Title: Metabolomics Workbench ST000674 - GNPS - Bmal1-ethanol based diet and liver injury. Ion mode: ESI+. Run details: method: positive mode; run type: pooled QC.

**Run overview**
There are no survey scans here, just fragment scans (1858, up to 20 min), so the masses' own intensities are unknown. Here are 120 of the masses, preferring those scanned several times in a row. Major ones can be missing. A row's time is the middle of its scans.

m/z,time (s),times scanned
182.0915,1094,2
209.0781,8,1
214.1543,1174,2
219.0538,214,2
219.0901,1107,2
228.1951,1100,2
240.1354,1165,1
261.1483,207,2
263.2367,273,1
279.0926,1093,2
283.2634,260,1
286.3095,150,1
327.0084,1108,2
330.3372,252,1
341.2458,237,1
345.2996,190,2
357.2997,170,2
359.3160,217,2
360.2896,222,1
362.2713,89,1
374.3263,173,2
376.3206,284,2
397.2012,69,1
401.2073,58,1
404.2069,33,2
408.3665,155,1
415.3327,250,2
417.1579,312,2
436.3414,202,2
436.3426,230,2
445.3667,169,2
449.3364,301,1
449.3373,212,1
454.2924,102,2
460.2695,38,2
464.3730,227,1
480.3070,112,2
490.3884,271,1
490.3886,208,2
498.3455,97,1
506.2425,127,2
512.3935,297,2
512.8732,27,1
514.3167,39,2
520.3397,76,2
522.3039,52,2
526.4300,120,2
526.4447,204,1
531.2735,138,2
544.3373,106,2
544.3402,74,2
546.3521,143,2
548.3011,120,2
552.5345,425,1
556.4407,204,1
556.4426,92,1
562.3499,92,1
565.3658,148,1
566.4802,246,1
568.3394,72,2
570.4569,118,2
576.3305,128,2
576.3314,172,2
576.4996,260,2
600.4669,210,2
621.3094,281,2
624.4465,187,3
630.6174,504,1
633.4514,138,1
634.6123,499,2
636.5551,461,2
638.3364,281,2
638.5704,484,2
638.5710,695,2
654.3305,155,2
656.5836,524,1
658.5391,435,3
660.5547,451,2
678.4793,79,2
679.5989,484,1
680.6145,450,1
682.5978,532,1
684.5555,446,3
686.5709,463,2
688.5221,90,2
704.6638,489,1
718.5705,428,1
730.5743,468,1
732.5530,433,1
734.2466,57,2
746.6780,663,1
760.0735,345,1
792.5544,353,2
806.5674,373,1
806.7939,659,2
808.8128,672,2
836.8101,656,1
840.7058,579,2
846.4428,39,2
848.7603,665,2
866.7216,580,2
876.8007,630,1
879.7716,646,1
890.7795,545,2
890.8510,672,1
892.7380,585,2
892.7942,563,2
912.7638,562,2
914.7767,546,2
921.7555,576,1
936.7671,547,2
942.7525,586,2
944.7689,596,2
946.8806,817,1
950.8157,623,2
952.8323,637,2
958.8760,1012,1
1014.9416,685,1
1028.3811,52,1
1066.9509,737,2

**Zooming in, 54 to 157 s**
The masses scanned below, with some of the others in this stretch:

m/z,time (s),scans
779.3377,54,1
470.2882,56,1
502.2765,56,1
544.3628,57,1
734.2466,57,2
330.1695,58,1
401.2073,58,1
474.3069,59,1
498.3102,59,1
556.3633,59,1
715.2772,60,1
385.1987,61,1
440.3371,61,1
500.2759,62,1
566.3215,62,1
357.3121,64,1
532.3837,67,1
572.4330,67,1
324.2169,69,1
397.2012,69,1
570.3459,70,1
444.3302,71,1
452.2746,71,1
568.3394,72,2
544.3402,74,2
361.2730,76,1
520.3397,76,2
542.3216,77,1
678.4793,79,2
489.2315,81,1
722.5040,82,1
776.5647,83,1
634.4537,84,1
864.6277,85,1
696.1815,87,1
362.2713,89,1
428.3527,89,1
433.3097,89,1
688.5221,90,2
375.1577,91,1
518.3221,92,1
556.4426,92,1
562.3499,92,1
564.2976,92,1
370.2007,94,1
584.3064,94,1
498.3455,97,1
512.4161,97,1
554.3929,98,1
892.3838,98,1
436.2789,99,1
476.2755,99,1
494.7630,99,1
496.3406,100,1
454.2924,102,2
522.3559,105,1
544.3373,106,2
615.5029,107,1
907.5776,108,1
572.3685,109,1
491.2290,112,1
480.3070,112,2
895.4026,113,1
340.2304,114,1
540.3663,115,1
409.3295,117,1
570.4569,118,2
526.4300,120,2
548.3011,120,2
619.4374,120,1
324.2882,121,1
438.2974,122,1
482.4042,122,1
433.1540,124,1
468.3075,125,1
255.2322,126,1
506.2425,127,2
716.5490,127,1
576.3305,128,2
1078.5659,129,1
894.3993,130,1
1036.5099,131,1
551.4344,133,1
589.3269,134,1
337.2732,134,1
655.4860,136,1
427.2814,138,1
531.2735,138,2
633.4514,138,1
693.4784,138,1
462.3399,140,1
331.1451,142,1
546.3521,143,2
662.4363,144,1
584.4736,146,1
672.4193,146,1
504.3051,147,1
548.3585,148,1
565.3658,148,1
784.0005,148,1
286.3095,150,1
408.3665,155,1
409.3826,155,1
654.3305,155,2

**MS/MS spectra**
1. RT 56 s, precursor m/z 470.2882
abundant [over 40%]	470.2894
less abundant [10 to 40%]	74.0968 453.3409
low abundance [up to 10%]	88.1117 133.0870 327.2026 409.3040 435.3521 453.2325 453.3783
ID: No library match. No confident formula. By mass alone: 133.0870 C6H13O3+, 88.1117 C5H14N+, 74.0968 C4H12N+. Often a marker: 133.0870 (polyethylene glycol unit); isomers are possible.

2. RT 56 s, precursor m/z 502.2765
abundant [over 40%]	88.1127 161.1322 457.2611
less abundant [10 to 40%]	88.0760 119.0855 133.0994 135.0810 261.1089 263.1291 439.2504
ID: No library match. No confident formula. By mass alone: 161.1322 C12H17+, 135.0810 C9H11O+, 119.0855 C9H11+, 88.1127 C5H14N+, 88.0760 C4H10NO+.

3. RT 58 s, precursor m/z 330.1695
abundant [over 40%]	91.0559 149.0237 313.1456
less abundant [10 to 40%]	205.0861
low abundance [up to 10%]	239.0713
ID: [M+NH4]+ of C19H20O4: Benzyl butyl phthalate, CCCCOC(=O)c1ccccc1C(=O)OCc1ccccc1, or an isomer much like it. Class: Benzene and substituted derivatives.
Peak formulas, by exact mass: 149.0237 C8H5O3+ (loss of C11H19NO); 205.0861 C12H13O3+ (loss of C7H11NO); 313.1456 C19H21O4+ (loss of NH3)

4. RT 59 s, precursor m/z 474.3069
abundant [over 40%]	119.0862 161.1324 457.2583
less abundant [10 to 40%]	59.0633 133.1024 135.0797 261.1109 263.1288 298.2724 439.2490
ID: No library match. No confident formula. By mass alone: 161.1324 C12H17+, 119.0862 C9H11+.

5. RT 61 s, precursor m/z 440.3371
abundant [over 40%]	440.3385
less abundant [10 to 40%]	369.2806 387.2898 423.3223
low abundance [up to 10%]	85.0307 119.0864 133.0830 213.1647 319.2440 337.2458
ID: The ion is C25H46NO5+. Class: Steroids and steroid derivatives.
Possible structures for C25H42O5 [M+NH4]+ (probability): CC(CC(C)C1CCC2C3C(O)CC4CC(O)CCC4(C)C3CC(O)C12C)C(=O)O: 0.15; Cholic Acid, Methyl Ester, COC(=O)CCC(C)C1CCC2C3C(O)CC4CC(O)CCC4(C)C3CC(O)C12C: 0.14; 7-Methyl-cholic acid, CC(CCC(=O)O)C1CCC2C3C(CC(O)C12C)C1(C)CCC(O)CC1CC3(C)O: 0.12; CC(CCC(=O)O)C1CCC2C1(C)C(O)CC1C3(C)CCC(O)CC3CC(O)C12C: 0.11; Homocholic acid, CC(CCCC(=O)O)C1CCC2C3C(O)CC4CC(O)CCC4(C)C3CC(O)C12C: 0.08; something else: 0.40
Peak formulas, by exact mass: 119.0864 C9H11+; 213.1647 C16H21+; 369.2806 C25H37O2+; 387.2898 C25H39O3+ (loss of 2 H2O + NH3); 440.3385 C25H46NO5+ (precursor)

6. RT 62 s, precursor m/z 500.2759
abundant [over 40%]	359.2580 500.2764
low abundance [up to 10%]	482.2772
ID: Level 3: LPE 20:5 | C25H42NO7P | [M+H]+.
Peak formulas, by exact mass: 359.2580 C23H35O3+ (loss of C2H8NO4P); 500.2764 C25H43NO7P+ (precursor)

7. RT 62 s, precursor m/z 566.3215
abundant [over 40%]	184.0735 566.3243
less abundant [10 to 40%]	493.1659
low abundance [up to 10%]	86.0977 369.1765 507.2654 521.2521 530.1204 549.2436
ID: Tentative composition C28H50NNaO7P+. This ion alone may not settle the call.

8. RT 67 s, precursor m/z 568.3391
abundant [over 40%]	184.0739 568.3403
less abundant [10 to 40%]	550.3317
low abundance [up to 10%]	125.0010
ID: C30H50NO7P, seen as [M+H]+: LPC 22:6. Double-bond position and branching are not determined.
Peak formulas, by exact mass: 125.0010 C2H6O4P+; 184.0739 C5H15NO4P+; 550.3317 C30H49NO6P+ (loss of H2O); 568.3403 C30H51NO7P+ (precursor)

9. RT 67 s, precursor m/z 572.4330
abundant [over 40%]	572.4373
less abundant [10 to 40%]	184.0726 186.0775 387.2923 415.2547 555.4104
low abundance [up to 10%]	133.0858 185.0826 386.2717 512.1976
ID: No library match. No confident formula. Losses from the precursor: NH3 to 555.4104.

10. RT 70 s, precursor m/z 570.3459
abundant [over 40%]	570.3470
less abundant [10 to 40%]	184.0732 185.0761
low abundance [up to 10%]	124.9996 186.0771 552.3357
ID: Tentatively the lipid LPC 22:6 (C30H50NO7P, [M+H]+). What was isolated is the M+2 isotope of that ion.

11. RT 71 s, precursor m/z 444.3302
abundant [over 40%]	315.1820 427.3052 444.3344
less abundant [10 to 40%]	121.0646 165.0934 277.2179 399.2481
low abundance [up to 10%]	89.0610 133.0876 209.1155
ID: Tentatively CC(C)(C)CC(C)(C)c1ccc(OCCOCCOCCOCCOCCO)cc1 (C24H42O6, [M+NH4]+). This scan alone may not settle the call.
Possible structures for C24H42O6 [M+NH4]+ (probability): CC(C)(C)CC(C)(C)c1ccc(OCCOCCOCCOCCOCCO)cc1: 0.57; something else: 0.43
Peak formulas, by exact mass: 121.0646 C8H9O+; 315.1820 C16H27O6+ (loss of C8H19N); 427.3052 C24H43O6+ (loss of NH3); 444.3344 C24H46NO6+ (precursor)

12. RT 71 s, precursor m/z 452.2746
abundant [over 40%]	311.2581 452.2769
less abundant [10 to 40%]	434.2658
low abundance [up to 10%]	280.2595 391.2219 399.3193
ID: Lipid: LPE 16:1 (C21H42NO7P, [M+H]+).
Peak formulas, by exact mass: 311.2581 C19H35O3+ (loss of C2H8NO4P); 434.2658 C21H41NO6P+ (loss of H2O); 452.2769 C21H43NO7P+ (precursor)

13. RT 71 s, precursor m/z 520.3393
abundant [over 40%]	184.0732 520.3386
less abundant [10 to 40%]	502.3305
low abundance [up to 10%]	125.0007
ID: Likely formula C26H50NO7P ([M+H]+, ion C26H51NO7P+). Class: Glycerophospholipids.
Peak formulas, by exact mass: 125.0007 C2H6O4P+; 184.0732 C5H15NO4P+; 502.3305 C26H49NO6P+ (loss of H2O); 520.3386 C26H51NO7P+ (precursor)

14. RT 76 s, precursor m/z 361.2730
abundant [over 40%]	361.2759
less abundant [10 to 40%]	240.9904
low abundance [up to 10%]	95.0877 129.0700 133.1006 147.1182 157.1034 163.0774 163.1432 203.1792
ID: Tentative composition C23H37O3+.

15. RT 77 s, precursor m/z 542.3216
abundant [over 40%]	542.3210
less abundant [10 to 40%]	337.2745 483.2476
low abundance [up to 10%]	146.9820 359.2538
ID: Appears at about the same time as scan 13, and together they fit one molecule, C26H50NO7P, as [M+H]+ there and [M+Na]+ here. The ion is then C26H50NNaO7P+.
Peak formulas, by exact mass: 146.9820 C2H5NaO4P+; 337.2745 C21H37O3+; 483.2476 C23H41NaO7P+ (loss of C3H9N); 542.3210 C26H50NNaO7P+ (precursor)

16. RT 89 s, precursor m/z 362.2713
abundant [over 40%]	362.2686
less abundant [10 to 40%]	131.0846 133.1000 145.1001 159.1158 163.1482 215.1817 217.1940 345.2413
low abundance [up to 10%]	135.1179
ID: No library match. No confident formula. By mass alone: 135.1179 C10H15+.

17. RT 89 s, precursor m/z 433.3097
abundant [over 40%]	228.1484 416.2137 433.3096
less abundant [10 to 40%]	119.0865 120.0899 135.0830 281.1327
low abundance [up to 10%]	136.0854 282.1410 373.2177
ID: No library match. No confident formula. By mass alone: 119.0865 C9H11+.

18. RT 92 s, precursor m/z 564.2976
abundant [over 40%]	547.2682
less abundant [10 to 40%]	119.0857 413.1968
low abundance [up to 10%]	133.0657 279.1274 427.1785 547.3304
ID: Tentative composition C33H42NO7+.
Peak formulas, by exact mass: 119.0857 C9H11+; 133.0657 C9H9O+; 413.1968 C24H29O6+ (loss of C9H13NO); 547.2682 C33H39O7+ (loss of NH3)

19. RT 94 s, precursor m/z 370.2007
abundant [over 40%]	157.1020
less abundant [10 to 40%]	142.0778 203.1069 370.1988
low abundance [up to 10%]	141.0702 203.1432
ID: Likely formula C22H24O4 ([M+NH4]+, ion C22H28NO4+). This ion alone may not settle the call.
Peak formulas, by exact mass: 141.0702 C11H9+; 142.0778 C11H10+•; 157.1020 C12H13+; 203.1069 C13H15O2+ (loss of C9H13NO2); 203.1432 C14H19O+ (loss of C8H9NO3); 370.1988 C22H28NO4+ (precursor)

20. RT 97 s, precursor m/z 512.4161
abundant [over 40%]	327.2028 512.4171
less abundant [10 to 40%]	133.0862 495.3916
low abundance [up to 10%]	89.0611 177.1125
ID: Likely formula C26H54O8 ([M+NH4]+, ion C26H58NO8+). Class: Organooxygen compounds.
Possible structures for C26H54O8 [M+NH4]+ (probability): Dodecylheptaglycol, CCCCCCCCCCCCOCCOCCOCCOCCOCCOCCOCCO: 0.14; CCCCCCCCCCC(C)OCCOCCOCCOCCOCCOCCOCCO (in silico): 0.07; CCCCCCCC(CCCC)OCCOCCOCCOCCOCCOCCOCCO: 0.06; something else: 0.73
Peak formulas, by exact mass: 133.0862 C6H13O3+; 177.1125 C8H17O4+; 327.2028 C14H31O8+ (loss of C12H27N); 495.3916 C26H55O8+ (loss of NH3); 512.4171 C26H58NO8+ (precursor)

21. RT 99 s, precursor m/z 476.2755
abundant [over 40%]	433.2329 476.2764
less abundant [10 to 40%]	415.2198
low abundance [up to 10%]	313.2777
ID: Tentatively the lipid LPE 16:0 (C21H44NO7P, [M+Na]+).
Peak formulas, by exact mass: 433.2329 C19H39NaO7P+ (loss of C2H5N); 476.2764 C21H44NNaO7P+ (precursor)

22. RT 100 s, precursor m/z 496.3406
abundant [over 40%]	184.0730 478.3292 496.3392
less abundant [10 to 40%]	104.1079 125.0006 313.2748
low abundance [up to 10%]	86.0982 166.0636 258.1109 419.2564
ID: Fragments are those of a lysophosphatidylcholine. Mass fits LPC 16:0, C24H50NO7P, as [M+H]+. The spectrum gives chain length, not branching or attachment site.
Peak formulas, by exact mass: 104.1079 C5H14NO+; 125.0006 C2H6O4P+; 166.0636 C5H13NO3P+; 184.0730 C5H15NO4P+; 258.1109 C8H21NO6P+; 313.2748 C19H37O3+ (loss of C5H14NO4P); 419.2564 C21H40O6P+; 478.3292 C24H49NO6P+ (loss of H2O); 496.3392 C24H51NO7P+ (precursor)

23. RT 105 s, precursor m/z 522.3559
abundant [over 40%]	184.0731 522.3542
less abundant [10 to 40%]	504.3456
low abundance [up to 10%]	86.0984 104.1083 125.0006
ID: Lipid: LPC 18:1 (C26H52NO7P, [M+H]+). Double-bond position and branching are not determined.
Peak formulas, by exact mass: 125.0006 C2H6O4P+; 184.0731 C5H15NO4P+; 504.3456 C26H51NO6P+ (loss of H2O); 522.3542 C26H53NO7P+ (precursor)

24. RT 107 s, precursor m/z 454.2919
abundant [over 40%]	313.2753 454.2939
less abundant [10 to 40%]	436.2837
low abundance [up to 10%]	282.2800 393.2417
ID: Elutes with scan 21, and together they fit one molecule, C21H44NO7P, as [M+Na]+ there and [M+H]+ here. Fragments are those of a lysophosphatidylethanolamine. Mass fits LPE 16:0, C21H44NO7P, as [M+H]+.
Peak formulas, by exact mass: 282.2800 C18H36NO+ (loss of C3H9O6P); 313.2753 C19H37O3+ (loss of C2H8NO4P); 393.2417 C19H38O6P+ (loss of C2H7NO); 436.2837 C21H43NO6P+ (loss of H2O); 454.2939 C21H45NO7P+ (precursor)

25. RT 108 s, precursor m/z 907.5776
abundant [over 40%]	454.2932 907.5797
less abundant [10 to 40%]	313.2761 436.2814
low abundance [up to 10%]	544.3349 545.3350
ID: The ion is C42H89N2O14P2+. Class: Glycerophospholipids.
Peak formulas, by exact mass: 436.2814 C21H43NO6P+; 454.2932 C21H45NO7P+; 545.3350 C25H55O8P2+; 907.5797 C42H89N2O14P2+ (precursor)

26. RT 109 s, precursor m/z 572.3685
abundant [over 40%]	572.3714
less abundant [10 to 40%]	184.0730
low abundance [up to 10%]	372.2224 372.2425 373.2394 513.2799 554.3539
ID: [M+H]+ of LPC 22:4, C30H54NO7P (rule-based lipid annotation).
Peak formulas, by exact mass: 184.0730 C5H15NO4P+; 572.3714 C30H55NO7P+ (precursor)

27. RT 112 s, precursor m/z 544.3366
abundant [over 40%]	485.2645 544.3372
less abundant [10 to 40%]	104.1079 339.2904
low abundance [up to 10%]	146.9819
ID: Elutes with scan 23, and the two masses fit one molecule, C26H52NO7P, as [M+H]+ there and [M+Na]+ here. The ion is then C26H52NNaO7P+.
Peak formulas, by exact mass: 104.1079 C5H14NO+; 146.9819 C2H5NaO4P+; 339.2904 C21H39O3+; 485.2645 C23H43NaO7P+ (loss of C3H9N); 544.3372 C26H52NNaO7P+ (precursor)

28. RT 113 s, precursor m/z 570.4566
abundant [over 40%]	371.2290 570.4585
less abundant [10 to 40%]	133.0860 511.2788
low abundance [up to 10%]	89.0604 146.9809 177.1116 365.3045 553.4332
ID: Likely formula C29H60O9 ([M+NH4]+, ion C29H64NO9+).
Possible structures for C29H60O9 [M+NH4]+ (probability): CCCCCCCCCCCC(C)OCCOCCOCCOCCOCCOCCOCCOCCO: 0.23; CCCCCCCCCCCCCOCCOCCOCCOCCOCCOCCOCCOCCO: 0.06; CCCCCCC(CCCCCC)OCCOCCOCCOCCOCCOCCOCCOCCO (in silico): 0.03; something else: 0.68
Peak formulas, by exact mass: 89.0604 C4H9O2+; 133.0860 C6H13O3+; 177.1116 C8H17O4+; 371.2290 C16H35O9+ (loss of C13H29N); 553.4332 C29H61O9+ (loss of NH3); 570.4585 C29H64NO9+ (precursor)

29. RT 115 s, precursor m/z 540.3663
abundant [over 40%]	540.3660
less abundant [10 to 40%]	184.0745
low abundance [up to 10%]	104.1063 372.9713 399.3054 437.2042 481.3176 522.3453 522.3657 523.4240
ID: Tentative composition C26H55NO8P+.
Peak formulas, by exact mass: 104.1063 C5H14NO+; 184.0745 C5H15NO4P+; 540.3660 C26H55NO8P+ (precursor)

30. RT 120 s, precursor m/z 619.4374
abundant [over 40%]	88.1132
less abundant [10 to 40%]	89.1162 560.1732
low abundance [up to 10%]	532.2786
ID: Tentative composition C31H64NaO10+. This ion alone may not settle the call.

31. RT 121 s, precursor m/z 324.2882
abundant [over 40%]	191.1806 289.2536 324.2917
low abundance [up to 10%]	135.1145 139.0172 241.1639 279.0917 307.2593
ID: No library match. Tentative formulas, best first: C20H38NO2+ 0.67. Assuming C20H38NO2+: assigned ions: 289.2536 C20H33O+, 191.1806 C14H23+.

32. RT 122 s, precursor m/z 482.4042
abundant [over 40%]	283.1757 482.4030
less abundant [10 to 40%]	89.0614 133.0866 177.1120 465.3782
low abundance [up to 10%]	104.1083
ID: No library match. No confident formula. Losses from the precursor: NH3 to 465.3782. By mass alone: 133.0866 C6H13O3+. Often a marker: 133.0866 (polyethylene glycol unit); isomers are possible.

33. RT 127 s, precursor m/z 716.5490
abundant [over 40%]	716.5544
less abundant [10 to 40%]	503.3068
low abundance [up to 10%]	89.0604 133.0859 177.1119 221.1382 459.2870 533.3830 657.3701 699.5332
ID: Tentatively CCCCCCCCCCCCCCOCCOCCOCCOCCOCCOCCOCCOCCOCCOCCOCCO or a related isomer (C36H74O12, [M+NH4]+).
Peak formulas, by exact mass: 89.0604 C4H9O2+; 133.0859 C6H13O3+; 177.1119 C8H17O4+; 221.1382 C10H21O5+; 503.3068 C22H47O12+; 716.5544 C36H78NO12+ (precursor)

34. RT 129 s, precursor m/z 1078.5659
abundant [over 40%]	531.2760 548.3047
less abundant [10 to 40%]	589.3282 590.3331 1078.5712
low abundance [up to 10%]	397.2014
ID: Tentative composition C66H80NO12+. This ion alone may not settle the call. Some main peaks are unassigned, so the spectrum may be mixed.

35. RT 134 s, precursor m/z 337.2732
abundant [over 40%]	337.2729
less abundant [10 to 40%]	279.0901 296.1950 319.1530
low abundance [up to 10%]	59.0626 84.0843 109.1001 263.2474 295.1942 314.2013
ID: Tentative composition C21H37O3+.

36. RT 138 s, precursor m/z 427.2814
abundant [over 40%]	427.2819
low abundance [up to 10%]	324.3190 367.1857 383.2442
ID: The ion is C25H40NaO4+. This ion alone may not settle the call.

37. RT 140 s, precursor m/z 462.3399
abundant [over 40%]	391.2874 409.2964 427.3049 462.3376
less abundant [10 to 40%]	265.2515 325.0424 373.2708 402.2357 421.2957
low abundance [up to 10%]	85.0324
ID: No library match. No confident formula. Losses from the precursor: H2O + NH3 to 427.3049.

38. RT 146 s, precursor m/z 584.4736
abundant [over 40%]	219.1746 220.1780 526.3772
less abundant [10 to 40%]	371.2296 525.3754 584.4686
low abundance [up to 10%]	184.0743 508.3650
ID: Tentative composition C30H66NO9+.

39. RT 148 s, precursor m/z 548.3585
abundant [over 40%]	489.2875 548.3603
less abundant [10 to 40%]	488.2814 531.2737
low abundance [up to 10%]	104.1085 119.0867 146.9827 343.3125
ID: The ion is C26H54NNaO7P+. What was isolated is the M+2 isotope of that ion.

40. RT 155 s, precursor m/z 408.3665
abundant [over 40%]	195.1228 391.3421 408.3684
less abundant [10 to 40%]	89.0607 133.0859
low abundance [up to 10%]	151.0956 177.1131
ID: Tentatively 2-[2-[2-(2-tetradecoxyethoxy)ethoxy]ethoxy]ethanol, CCCCCCCCCCCCCCOCCOCCOCCOCCO or a related isomer (C22H46O5, [M+NH4]+). Class: Organooxygen compounds.
Peak formulas, by exact mass: 195.1228 C8H19O5+; 391.3421 C22H47O5+ (loss of NH3); 408.3684 C22H50NO5+ (precursor)

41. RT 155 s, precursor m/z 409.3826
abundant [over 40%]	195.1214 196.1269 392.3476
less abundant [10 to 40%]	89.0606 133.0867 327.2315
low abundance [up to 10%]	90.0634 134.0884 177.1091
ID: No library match. No confident formula. By mass alone: 133.0867 C6H13O3+, 89.0606 C4H9O2+. Often a marker: 133.0867 (polyethylene glycol unit), 89.0606 (polyethylene glycol unit); isomers are possible.

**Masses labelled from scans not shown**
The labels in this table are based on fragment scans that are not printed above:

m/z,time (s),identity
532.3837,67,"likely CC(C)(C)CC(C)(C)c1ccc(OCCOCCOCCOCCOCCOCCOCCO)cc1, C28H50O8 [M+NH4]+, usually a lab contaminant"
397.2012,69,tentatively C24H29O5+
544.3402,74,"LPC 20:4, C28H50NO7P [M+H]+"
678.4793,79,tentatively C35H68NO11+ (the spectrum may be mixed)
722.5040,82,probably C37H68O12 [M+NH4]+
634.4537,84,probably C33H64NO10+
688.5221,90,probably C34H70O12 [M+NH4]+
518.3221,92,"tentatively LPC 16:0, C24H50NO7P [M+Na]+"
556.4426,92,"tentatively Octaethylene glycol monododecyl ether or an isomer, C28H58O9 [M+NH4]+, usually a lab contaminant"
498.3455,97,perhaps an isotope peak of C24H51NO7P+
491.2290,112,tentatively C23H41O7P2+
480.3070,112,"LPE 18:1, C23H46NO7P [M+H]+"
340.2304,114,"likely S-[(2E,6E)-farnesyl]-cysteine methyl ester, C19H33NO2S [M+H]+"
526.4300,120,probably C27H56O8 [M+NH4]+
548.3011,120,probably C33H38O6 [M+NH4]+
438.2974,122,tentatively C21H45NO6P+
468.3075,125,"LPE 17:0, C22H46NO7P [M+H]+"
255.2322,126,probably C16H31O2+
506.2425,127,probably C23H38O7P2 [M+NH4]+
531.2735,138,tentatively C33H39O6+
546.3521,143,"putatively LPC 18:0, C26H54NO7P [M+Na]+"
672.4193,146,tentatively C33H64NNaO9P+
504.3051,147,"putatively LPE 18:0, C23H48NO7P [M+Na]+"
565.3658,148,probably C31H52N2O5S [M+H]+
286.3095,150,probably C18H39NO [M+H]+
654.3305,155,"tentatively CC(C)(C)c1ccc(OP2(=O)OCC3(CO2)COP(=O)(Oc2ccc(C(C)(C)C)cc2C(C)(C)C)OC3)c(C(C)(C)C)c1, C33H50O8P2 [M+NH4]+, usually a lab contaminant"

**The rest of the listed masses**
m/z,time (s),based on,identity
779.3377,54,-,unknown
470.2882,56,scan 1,unknown
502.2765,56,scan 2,unknown
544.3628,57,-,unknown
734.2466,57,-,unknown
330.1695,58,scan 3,"Benzyl butyl phthalate or an isomer, C19H20O4 [M+NH4]+, usually a lab contaminant"
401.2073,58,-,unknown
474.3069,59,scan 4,unknown
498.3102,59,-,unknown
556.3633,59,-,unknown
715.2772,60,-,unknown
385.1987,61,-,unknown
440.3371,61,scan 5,C25H46NO5+
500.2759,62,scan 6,"LPE 20:5, C25H42NO7P [M+H]+"
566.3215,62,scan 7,tentatively C28H50NNaO7P+
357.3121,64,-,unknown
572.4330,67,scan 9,unknown
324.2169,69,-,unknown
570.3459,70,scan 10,perhaps an isotope peak of C30H51NO7P+
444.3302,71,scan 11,"tentatively CC(C)(C)CC(C)(C)c1ccc(OCCOCCOCCOCCOCCO)cc1, C24H42O6 [M+NH4]+, usually a lab contaminant"
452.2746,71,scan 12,"LPE 16:1, C21H42NO7P [M+H]+"
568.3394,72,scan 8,"putatively LPC 22:6, C30H50NO7P [M+H]+"
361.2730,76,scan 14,tentatively C23H37O3+
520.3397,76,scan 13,probably C26H50NO7P [M+H]+
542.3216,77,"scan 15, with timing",probably [M+Na]+ of the molecule that gives 520.3397 (C26H50NO7P)
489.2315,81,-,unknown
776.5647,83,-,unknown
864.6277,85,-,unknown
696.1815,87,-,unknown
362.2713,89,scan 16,unknown
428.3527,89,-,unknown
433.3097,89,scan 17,unknown
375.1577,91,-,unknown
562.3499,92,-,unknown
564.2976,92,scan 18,tentatively C33H42NO7+
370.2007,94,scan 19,probably C22H24O4 [M+NH4]+
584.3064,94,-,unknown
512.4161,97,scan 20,probably C26H54O8 [M+NH4]+
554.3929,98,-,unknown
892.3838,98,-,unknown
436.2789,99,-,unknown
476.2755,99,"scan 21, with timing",probably [M+Na]+ of the molecule that gives 454.2924 (LPE 16:0)
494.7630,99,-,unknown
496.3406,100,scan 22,"LPC 16:0, C24H50NO7P [M+H]+"
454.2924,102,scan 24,"LPE 16:0, C21H44NO7P [M+H]+"
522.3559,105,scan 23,"LPC 18:1, C26H52NO7P [M+H]+"
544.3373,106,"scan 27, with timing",probably [M+Na]+ of the molecule that gives 522.3559 (LPC 18:1)
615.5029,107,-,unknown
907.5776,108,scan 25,C42H89N2O14P2+
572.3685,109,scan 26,"LPC 22:4, C30H54NO7P [M+H]+"
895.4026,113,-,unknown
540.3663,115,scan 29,tentatively C26H55NO8P+
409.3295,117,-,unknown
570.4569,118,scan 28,probably C29H60O9 [M+NH4]+
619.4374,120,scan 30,tentatively C31H64NaO10+
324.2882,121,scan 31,unknown
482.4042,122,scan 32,unknown
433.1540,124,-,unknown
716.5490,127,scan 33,"tentatively CCCCCCCCCCCCCCOCCOCCOCCOCCOCCOCCOCCOCCOCCOCCOCCO or an isomer, C36H74O12 [M+NH4]+, usually a lab contaminant"
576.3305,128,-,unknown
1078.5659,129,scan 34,tentatively C66H80NO12+ (the spectrum may be mixed)
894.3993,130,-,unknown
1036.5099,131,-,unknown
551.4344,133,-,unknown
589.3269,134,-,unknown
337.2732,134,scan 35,tentatively C21H37O3+
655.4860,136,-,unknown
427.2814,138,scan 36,probably C25H40NaO4+
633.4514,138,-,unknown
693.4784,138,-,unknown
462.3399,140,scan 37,unknown
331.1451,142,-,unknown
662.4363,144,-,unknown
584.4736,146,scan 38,tentatively C30H66NO9+
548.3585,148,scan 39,perhaps an isotope peak of C26H54NNaO7P+
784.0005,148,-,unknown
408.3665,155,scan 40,"tentatively 2-[2-[2-(2-tetradecoxyethoxy)ethoxy]ethoxy]ethanol or an isomer, C22H46O5 [M+NH4]+, usually a lab contaminant"
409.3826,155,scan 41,unknown

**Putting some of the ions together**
- At 76 s, 2 masses probably come from one molecule, C26H50NO7P: 520.3397 [M+H]+ and 542.3216 [M+Na]+.
- At 102 s, 2 masses probably come from one molecule, LPE 16:0 (C21H44NO7P): 454.2924 [M+H]+ and 476.2755 [M+Na]+.
- At 105 s, 2 masses probably come from one molecule, LPC 18:1 (C26H52NO7P): 522.3559 [M+H]+ and 544.3373 [M+Na]+.